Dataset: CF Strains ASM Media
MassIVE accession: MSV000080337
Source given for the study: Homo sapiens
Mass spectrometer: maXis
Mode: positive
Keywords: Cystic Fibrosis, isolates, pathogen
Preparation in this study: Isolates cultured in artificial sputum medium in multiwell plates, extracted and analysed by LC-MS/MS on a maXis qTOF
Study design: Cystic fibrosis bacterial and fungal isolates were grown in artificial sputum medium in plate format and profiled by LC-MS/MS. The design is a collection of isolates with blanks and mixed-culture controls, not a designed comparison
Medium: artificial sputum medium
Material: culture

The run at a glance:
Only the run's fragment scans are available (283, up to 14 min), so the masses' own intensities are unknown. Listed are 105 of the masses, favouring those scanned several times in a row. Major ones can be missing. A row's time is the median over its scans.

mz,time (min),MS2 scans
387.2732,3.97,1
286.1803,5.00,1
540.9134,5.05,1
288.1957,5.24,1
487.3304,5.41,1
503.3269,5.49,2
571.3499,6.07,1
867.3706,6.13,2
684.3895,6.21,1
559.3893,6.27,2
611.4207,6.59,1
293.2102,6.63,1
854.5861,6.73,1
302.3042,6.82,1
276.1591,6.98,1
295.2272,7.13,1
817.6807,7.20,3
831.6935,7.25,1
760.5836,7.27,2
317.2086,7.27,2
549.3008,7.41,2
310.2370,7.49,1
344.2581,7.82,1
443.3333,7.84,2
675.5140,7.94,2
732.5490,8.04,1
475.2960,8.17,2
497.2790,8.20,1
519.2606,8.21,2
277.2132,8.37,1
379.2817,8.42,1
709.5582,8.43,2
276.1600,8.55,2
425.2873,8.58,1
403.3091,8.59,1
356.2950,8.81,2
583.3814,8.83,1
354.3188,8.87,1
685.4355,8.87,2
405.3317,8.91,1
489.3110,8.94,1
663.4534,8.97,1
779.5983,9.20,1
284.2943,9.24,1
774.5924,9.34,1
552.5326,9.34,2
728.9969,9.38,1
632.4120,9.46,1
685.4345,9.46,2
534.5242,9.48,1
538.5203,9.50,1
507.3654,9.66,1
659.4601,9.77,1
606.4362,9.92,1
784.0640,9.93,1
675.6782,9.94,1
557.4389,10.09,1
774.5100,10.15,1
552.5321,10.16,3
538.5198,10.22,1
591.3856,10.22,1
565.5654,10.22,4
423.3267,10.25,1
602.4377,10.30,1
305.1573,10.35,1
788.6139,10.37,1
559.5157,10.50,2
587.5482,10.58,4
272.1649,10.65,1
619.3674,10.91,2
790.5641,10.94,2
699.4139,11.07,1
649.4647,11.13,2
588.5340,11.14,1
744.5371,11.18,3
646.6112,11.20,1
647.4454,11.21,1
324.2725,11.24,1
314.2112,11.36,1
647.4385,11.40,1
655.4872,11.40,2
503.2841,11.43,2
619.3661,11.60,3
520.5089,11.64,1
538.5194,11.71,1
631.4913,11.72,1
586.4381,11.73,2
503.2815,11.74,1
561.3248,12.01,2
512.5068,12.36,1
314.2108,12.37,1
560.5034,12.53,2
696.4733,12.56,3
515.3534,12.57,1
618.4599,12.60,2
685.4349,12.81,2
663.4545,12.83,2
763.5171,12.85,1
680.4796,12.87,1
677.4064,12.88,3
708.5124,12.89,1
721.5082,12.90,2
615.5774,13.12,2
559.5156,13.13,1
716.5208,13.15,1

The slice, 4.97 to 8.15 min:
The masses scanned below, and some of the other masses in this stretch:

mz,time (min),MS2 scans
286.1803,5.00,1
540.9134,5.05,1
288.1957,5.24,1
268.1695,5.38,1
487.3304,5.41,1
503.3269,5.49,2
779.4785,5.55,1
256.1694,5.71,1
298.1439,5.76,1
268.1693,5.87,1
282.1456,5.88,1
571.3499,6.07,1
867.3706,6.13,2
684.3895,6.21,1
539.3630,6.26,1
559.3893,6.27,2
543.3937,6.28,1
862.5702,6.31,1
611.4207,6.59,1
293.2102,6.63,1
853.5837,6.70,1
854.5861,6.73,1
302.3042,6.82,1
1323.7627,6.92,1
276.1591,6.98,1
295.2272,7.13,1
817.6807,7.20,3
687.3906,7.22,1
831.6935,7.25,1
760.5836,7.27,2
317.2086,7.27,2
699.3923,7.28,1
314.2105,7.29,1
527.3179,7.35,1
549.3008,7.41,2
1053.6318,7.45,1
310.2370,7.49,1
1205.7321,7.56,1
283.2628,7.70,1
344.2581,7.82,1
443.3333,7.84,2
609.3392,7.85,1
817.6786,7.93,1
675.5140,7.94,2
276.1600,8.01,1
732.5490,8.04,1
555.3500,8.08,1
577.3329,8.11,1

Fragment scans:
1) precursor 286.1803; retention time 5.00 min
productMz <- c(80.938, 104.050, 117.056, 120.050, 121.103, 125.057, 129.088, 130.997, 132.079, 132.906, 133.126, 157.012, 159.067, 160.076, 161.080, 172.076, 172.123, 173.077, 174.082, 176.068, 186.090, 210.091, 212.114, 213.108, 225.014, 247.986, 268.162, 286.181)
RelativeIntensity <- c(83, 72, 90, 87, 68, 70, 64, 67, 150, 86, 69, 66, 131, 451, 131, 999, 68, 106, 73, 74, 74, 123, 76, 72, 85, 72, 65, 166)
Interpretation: C18H24NO2+; most likely C18H23NO2 as [M+H]+. No structure assigned.
Peak assignments:
- 286.181 C18H24NO2+ (precursor)
- 172.076 C11H10NO+ (loss of C7H14O)
- 160.076 C10H10NO+ (loss of C8H14O)
- 104.050 C7H6N+ (loss of C11H18O2)

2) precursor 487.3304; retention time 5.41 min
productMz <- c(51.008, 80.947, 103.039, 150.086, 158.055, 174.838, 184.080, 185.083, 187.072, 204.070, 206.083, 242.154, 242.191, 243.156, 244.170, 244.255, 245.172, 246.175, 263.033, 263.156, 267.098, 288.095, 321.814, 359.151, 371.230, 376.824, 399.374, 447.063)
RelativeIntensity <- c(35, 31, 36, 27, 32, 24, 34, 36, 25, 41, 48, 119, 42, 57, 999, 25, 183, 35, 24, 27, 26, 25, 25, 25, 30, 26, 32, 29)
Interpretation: Ion formula C32H43N2O2+; adduct and structure open. This scan alone may not settle the call.
Peak assignments:
- 244.170 C16H22NO+
- 242.191 C17H24N+
- 242.154 C16H20NO+

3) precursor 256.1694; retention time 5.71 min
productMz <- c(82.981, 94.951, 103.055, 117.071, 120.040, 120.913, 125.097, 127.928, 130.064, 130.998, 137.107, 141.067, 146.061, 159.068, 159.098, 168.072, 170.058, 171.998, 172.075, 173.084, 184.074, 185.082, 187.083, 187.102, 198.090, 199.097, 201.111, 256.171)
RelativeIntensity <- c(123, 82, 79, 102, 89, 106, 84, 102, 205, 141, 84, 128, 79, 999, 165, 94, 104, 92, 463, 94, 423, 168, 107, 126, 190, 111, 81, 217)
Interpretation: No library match. No formula scored well. Low-mass fragments fit 125.097 C8H13O+, 117.071 C9H9+, 103.055 C8H7+.

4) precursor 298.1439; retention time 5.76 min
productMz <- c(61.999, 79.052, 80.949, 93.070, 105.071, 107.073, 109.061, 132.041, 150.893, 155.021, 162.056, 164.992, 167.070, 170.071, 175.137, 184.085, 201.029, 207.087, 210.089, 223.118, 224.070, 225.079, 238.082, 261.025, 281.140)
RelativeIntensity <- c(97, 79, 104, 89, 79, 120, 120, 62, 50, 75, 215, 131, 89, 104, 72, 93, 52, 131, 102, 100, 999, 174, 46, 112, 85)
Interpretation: C18H20NO3+; most likely C18H19NO3 as [M+H]+. No structure assigned.
Peak assignments:
- 224.070 C14H10NO2+ (loss of C4H10O)
- 167.070 C9H11O3+ (loss of C9H9N)
- 162.056 C9H8NO2+ (loss of C9H12O)
- 105.071 C8H9+ (loss of C10H11NO3)
- 93.070 C7H9+

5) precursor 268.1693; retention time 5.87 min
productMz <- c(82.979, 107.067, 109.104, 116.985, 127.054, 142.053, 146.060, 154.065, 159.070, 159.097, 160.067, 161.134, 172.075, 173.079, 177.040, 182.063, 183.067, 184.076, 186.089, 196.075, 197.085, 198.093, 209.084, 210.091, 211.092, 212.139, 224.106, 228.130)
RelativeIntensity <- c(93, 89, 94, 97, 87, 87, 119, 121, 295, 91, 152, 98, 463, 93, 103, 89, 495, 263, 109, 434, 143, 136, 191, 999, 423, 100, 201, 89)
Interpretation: C18H22NO+; most likely C18H21NO as [M+H]+. No structure assigned. Likely class: Quinolines and derivatives.
Structure candidates for C18H21NO [M+H]+, most likely first:
- CCCCC=C1CC1c1[nH]c2ccccc2c(=O)c1C (0.12)
- CCCCCC=CC=Cc1cc(=O)c2ccccc2[nH]1 (in silico) (0.11)
- 3-methyl-2-[(1E,3E)-octa-1,3-dienyl]-1H-quinolin-4-one, CCCCC=CC=Cc1[nH]c2ccccc2c(=O)c1C (0.04)
- CCCC(C)=C1CC1c1[nH]c2ccccc2c(=O)c1C (0.04)
- something else (0.69)
Peak assignments:
- 224.106 C15H14NO+ (loss of C3H8)
- 210.091 C14H12NO+ (loss of C4H10)
- 198.093 C13H12NO+ (loss of C5H10)
- 196.075 C13H10NO+ (loss of C5H12)
- 184.076 C12H10NO+ (loss of C6H12)
- 172.075 C11H10NO+ (loss of C7H12)
- 154.065 C11H8N+ (loss of C7H14O)
- 146.060 C9H8NO+ (loss of C9H14)
- 127.054 C10H7+ (loss of C8H15NO)

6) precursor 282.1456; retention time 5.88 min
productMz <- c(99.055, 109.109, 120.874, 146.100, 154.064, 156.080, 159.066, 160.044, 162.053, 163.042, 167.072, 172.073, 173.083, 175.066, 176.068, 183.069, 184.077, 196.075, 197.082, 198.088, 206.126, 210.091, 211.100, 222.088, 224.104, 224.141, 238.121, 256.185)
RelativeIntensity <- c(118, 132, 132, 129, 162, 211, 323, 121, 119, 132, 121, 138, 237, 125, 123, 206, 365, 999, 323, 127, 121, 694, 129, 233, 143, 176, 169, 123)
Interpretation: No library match. No formula scored well.

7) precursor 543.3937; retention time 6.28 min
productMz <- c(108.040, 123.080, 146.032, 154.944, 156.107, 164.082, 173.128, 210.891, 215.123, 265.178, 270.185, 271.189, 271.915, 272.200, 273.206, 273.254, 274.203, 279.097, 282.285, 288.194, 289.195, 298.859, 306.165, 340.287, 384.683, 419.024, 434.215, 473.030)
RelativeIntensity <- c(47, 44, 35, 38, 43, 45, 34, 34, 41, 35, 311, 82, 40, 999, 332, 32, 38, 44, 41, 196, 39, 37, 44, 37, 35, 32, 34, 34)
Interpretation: Tentative composition C36H51N2O2+.
Peak assignments:
- 288.194 C18H26NO2+
- 272.200 C18H26NO+
- 270.185 C18H24NO+
- 123.080 C8H11O+

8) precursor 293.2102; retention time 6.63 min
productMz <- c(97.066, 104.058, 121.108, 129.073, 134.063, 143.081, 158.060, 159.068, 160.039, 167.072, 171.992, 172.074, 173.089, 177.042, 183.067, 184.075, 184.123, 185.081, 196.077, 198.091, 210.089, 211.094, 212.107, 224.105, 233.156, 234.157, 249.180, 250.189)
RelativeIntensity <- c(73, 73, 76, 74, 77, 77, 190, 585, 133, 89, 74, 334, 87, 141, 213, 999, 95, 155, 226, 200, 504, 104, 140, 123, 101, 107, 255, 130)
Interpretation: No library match. No formula scored well. Low-mass fragments fit 97.066 C6H9O+.

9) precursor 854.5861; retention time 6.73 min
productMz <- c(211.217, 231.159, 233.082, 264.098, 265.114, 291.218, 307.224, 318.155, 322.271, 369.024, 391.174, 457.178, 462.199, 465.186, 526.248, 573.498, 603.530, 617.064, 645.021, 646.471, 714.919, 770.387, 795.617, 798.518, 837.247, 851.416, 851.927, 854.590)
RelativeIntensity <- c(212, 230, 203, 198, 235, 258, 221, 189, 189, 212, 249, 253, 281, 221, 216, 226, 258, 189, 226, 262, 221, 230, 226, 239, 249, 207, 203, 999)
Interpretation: Tentative composition C45H86NNaO10P+. Another ion of the same compound would help confirm this.

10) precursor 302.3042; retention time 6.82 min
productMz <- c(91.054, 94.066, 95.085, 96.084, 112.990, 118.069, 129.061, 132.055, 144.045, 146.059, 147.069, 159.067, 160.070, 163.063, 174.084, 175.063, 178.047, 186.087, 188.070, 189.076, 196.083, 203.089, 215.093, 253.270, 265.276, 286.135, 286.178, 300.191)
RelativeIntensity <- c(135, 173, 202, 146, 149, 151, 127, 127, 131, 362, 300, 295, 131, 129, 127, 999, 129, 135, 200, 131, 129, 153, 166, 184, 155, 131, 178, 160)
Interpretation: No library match. No formula scored well. Low-mass fragments fit 94.066 C6H8N+, 91.054 C7H7+.

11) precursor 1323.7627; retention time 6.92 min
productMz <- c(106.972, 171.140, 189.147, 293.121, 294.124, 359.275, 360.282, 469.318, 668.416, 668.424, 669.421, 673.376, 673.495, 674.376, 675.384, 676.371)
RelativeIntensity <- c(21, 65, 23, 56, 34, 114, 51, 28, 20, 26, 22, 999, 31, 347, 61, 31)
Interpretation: Ion formula C64H116NaO26+; adduct and structure open. Another ion of the same compound would help confirm this. Much of the strong signal is not assigned to this ion.

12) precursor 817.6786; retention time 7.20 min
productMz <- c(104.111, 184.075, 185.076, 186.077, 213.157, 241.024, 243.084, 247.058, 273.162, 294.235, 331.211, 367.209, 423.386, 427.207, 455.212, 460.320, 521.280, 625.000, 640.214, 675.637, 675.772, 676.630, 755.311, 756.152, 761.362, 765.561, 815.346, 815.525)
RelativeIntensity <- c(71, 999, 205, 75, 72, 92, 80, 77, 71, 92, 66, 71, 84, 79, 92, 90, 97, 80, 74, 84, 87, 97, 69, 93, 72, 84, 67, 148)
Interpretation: Likely the lipid PC O-38:2 (C46H90NO7P, [M+NH4]+).
Peak assignments:
- 460.320 C24H47NO5P+

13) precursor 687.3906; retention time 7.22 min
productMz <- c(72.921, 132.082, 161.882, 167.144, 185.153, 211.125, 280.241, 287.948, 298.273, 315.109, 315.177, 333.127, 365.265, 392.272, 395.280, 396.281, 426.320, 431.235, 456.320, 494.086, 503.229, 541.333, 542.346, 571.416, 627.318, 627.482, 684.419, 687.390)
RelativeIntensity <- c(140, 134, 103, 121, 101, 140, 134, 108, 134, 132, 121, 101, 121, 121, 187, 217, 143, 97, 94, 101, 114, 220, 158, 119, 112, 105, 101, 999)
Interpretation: Tentative composition C33H60NaO13+. This scan alone may not settle the call.

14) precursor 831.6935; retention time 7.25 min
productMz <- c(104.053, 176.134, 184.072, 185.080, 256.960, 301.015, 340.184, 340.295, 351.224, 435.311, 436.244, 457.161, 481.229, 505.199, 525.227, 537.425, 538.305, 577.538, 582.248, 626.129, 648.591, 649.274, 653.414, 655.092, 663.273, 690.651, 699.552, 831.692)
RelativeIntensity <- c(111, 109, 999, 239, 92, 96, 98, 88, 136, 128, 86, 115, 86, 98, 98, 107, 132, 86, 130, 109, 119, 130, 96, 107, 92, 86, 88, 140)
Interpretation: A weak lead: SM 42:1;O3, C47H95N2O7P, [M+H]+.
Peak assignments:
- 831.692 C47H96N2O7P+ (precursor)
- 690.651 C41H89NO4P+ (loss of C6H7NO3)
- 648.591 C41H78NO4+
- 537.425 C29H62O6P+
- 436.244 C20H39NO7P+
- 185.080 C9H13O4+
- 184.072 C5H15NO4P+

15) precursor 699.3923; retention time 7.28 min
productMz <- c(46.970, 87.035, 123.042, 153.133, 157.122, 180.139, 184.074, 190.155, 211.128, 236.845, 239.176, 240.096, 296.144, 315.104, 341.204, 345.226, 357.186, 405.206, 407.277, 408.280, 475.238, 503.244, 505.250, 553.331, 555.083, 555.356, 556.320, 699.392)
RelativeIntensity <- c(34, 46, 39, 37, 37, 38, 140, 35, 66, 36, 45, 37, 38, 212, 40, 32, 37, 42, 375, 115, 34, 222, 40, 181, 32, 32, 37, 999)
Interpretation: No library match. Ranked ion formulas (unconfirmed): C41H52FN4O5+, score 0.35; C42H50F3N4O2+, score 0.34. Precursor loses C6H10O4 to 553.331.

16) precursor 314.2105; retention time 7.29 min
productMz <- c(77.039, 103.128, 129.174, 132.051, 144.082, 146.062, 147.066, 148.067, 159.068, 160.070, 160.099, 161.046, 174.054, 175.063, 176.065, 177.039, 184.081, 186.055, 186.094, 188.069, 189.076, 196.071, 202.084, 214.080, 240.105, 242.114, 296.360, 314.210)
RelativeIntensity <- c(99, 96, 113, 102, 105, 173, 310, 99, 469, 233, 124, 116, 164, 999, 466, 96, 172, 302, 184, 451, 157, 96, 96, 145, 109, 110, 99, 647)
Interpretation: C20H28NO2+; most likely C20H27NO2 as [M+H]+. No structure assigned.

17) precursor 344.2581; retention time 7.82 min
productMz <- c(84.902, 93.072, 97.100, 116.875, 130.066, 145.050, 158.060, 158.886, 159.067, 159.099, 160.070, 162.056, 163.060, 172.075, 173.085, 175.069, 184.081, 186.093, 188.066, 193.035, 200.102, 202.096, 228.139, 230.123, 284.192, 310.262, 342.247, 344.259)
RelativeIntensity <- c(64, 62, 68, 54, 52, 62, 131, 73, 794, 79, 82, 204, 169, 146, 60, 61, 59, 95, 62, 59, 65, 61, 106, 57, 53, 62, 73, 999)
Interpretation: Ion formula C22H34NO2+; adduct and structure open. Likely class: Quinolines and derivatives.
Peak assignments:
- 344.259 C22H34NO2+ (precursor)
- 228.139 C15H18NO+ (loss of C7H16O)
- 172.075 C11H10NO+ (loss of C11H24O)
- 162.056 C9H8NO2+ (loss of C13H26)
- 158.060 C10H8NO+ (loss of C12H26O)
- 130.066 C9H8N+
- 97.100 C7H13+

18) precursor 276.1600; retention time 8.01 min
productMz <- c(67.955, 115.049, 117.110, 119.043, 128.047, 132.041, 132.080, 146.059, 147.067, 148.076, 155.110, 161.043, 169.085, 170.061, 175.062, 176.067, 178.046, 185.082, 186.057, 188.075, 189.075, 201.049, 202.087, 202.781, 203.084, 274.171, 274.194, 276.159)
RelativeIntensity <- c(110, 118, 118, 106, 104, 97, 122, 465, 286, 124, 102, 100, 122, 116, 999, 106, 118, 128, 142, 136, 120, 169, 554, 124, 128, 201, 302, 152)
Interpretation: C16H22NO3+; most likely C16H21NO3 as [M+H]+. No structure assigned.
Structure candidates for C16H21NO3 [M+H]+, most likely first:
- 3-hydroxy-2-(7-hydroxyheptyl)-1H-quinolin-4-one, OCCCCCCCc1nc2ccccc2c(O)c1O (in silico) (0.10)
- something else (0.90)
Peak assignments:
- 276.159 C16H22NO3+ (precursor)
- 202.087 C12H12NO2+ (loss of C4H10O)
- 169.085 C9H13O3+ (loss of C7H9N)
- 148.076 C9H10NO+ (loss of C7H12O2)
- 146.059 C9H8NO+ (loss of C7H14O2)
- 132.080 C9H10N+ (loss of C7H12O3)

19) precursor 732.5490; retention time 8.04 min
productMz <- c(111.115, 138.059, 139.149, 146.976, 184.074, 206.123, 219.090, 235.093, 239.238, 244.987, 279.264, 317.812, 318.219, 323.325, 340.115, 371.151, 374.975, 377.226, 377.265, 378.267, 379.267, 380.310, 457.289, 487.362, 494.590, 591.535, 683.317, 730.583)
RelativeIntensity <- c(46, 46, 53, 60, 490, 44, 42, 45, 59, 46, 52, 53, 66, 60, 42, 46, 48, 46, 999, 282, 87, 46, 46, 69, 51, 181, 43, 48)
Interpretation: Tentative composition C40H79NO8P+. This scan alone may not settle the call.

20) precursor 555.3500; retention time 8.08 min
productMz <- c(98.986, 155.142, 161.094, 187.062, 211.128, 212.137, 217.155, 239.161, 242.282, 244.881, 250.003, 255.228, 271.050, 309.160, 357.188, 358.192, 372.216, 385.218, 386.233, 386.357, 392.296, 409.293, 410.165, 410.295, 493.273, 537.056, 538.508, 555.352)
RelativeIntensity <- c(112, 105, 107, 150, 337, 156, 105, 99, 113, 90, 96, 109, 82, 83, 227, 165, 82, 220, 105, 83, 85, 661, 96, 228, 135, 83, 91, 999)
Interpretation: Tentative composition C28H52NaO9+. This scan alone may not settle the call.
Peak assignments:
- 555.352 C28H52NaO9+ (precursor)
- 409.293 C22H42NaO5+ (loss of C6H10O4)
- 385.218 C18H34NaO7+ (loss of C10H18O2)
- 357.188 C16H30NaO7+ (loss of C12H22O2)
- 239.161 C12H24NaO3+
- 217.155 C13H22NaO+
- 187.062 C8H11O5+
- 161.094 C9H14NaO+
- 155.142 C10H19O+

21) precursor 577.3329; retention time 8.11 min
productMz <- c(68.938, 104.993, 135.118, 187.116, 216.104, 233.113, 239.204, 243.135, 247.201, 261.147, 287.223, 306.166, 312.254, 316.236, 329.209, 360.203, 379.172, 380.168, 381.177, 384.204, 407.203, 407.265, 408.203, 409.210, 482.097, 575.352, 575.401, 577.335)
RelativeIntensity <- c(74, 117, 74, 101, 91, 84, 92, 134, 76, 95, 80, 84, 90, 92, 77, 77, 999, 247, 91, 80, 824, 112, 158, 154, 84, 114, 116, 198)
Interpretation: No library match. No formula scored well. Low-mass fragments fit 135.118 C10H15+.

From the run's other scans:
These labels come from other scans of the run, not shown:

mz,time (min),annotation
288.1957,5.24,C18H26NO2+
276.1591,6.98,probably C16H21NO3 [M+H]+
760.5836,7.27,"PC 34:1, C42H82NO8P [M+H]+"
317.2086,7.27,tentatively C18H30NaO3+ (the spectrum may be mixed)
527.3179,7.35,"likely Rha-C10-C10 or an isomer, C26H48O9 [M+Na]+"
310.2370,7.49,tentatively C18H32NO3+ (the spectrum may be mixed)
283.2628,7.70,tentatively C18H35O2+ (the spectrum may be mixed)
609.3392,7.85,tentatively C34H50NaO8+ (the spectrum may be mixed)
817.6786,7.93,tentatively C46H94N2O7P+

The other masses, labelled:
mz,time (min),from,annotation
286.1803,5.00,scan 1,probably C18H23NO2 [M+H]+
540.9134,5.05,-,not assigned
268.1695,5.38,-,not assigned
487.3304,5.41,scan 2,probably C32H43N2O2+
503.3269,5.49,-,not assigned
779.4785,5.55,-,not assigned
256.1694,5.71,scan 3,not assigned
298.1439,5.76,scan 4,probably C18H19NO3 [M+H]+
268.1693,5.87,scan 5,probably C18H21NO [M+H]+
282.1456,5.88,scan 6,not assigned
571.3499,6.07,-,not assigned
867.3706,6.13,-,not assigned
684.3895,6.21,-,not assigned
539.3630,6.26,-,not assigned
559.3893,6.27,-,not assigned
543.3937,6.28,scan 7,tentatively C36H51N2O2+
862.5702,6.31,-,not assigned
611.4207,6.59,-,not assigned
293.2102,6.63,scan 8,not assigned
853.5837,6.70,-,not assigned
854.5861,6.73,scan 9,tentatively C45H86NNaO10P+
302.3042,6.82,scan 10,not assigned
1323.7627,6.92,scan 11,probably C64H116NaO26+ (the spectrum may be mixed)
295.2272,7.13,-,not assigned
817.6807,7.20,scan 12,"likely PC O-38:2, C46H90NO7P [M+NH4]+"
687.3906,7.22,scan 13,tentatively C33H60NaO13+
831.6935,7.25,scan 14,"tentatively SM 42:1;O3, C47H95N2O7P [M+H]+"
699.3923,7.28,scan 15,not assigned
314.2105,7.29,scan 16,probably C20H27NO2 [M+H]+
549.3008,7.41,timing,probably [M+2Na-H]+ of the molecule that gives 527.3179 (likely Rha-C10-C10 or an isomer)
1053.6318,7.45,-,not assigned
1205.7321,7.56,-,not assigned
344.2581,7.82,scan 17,C22H34NO2+
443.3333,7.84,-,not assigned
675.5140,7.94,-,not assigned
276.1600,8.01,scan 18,probably C16H21NO3 [M+H]+
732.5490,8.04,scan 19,tentatively C40H79NO8P+
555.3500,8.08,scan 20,tentatively C28H52NaO9+
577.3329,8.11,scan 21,not assigned

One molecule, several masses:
- At 7.35 min, 2 masses probably come from one molecule, likely Rha-C10-C10 or an isomer (C26H48O9): 527.3179 [M+Na]+ and 549.3008 [M+2Na-H]+.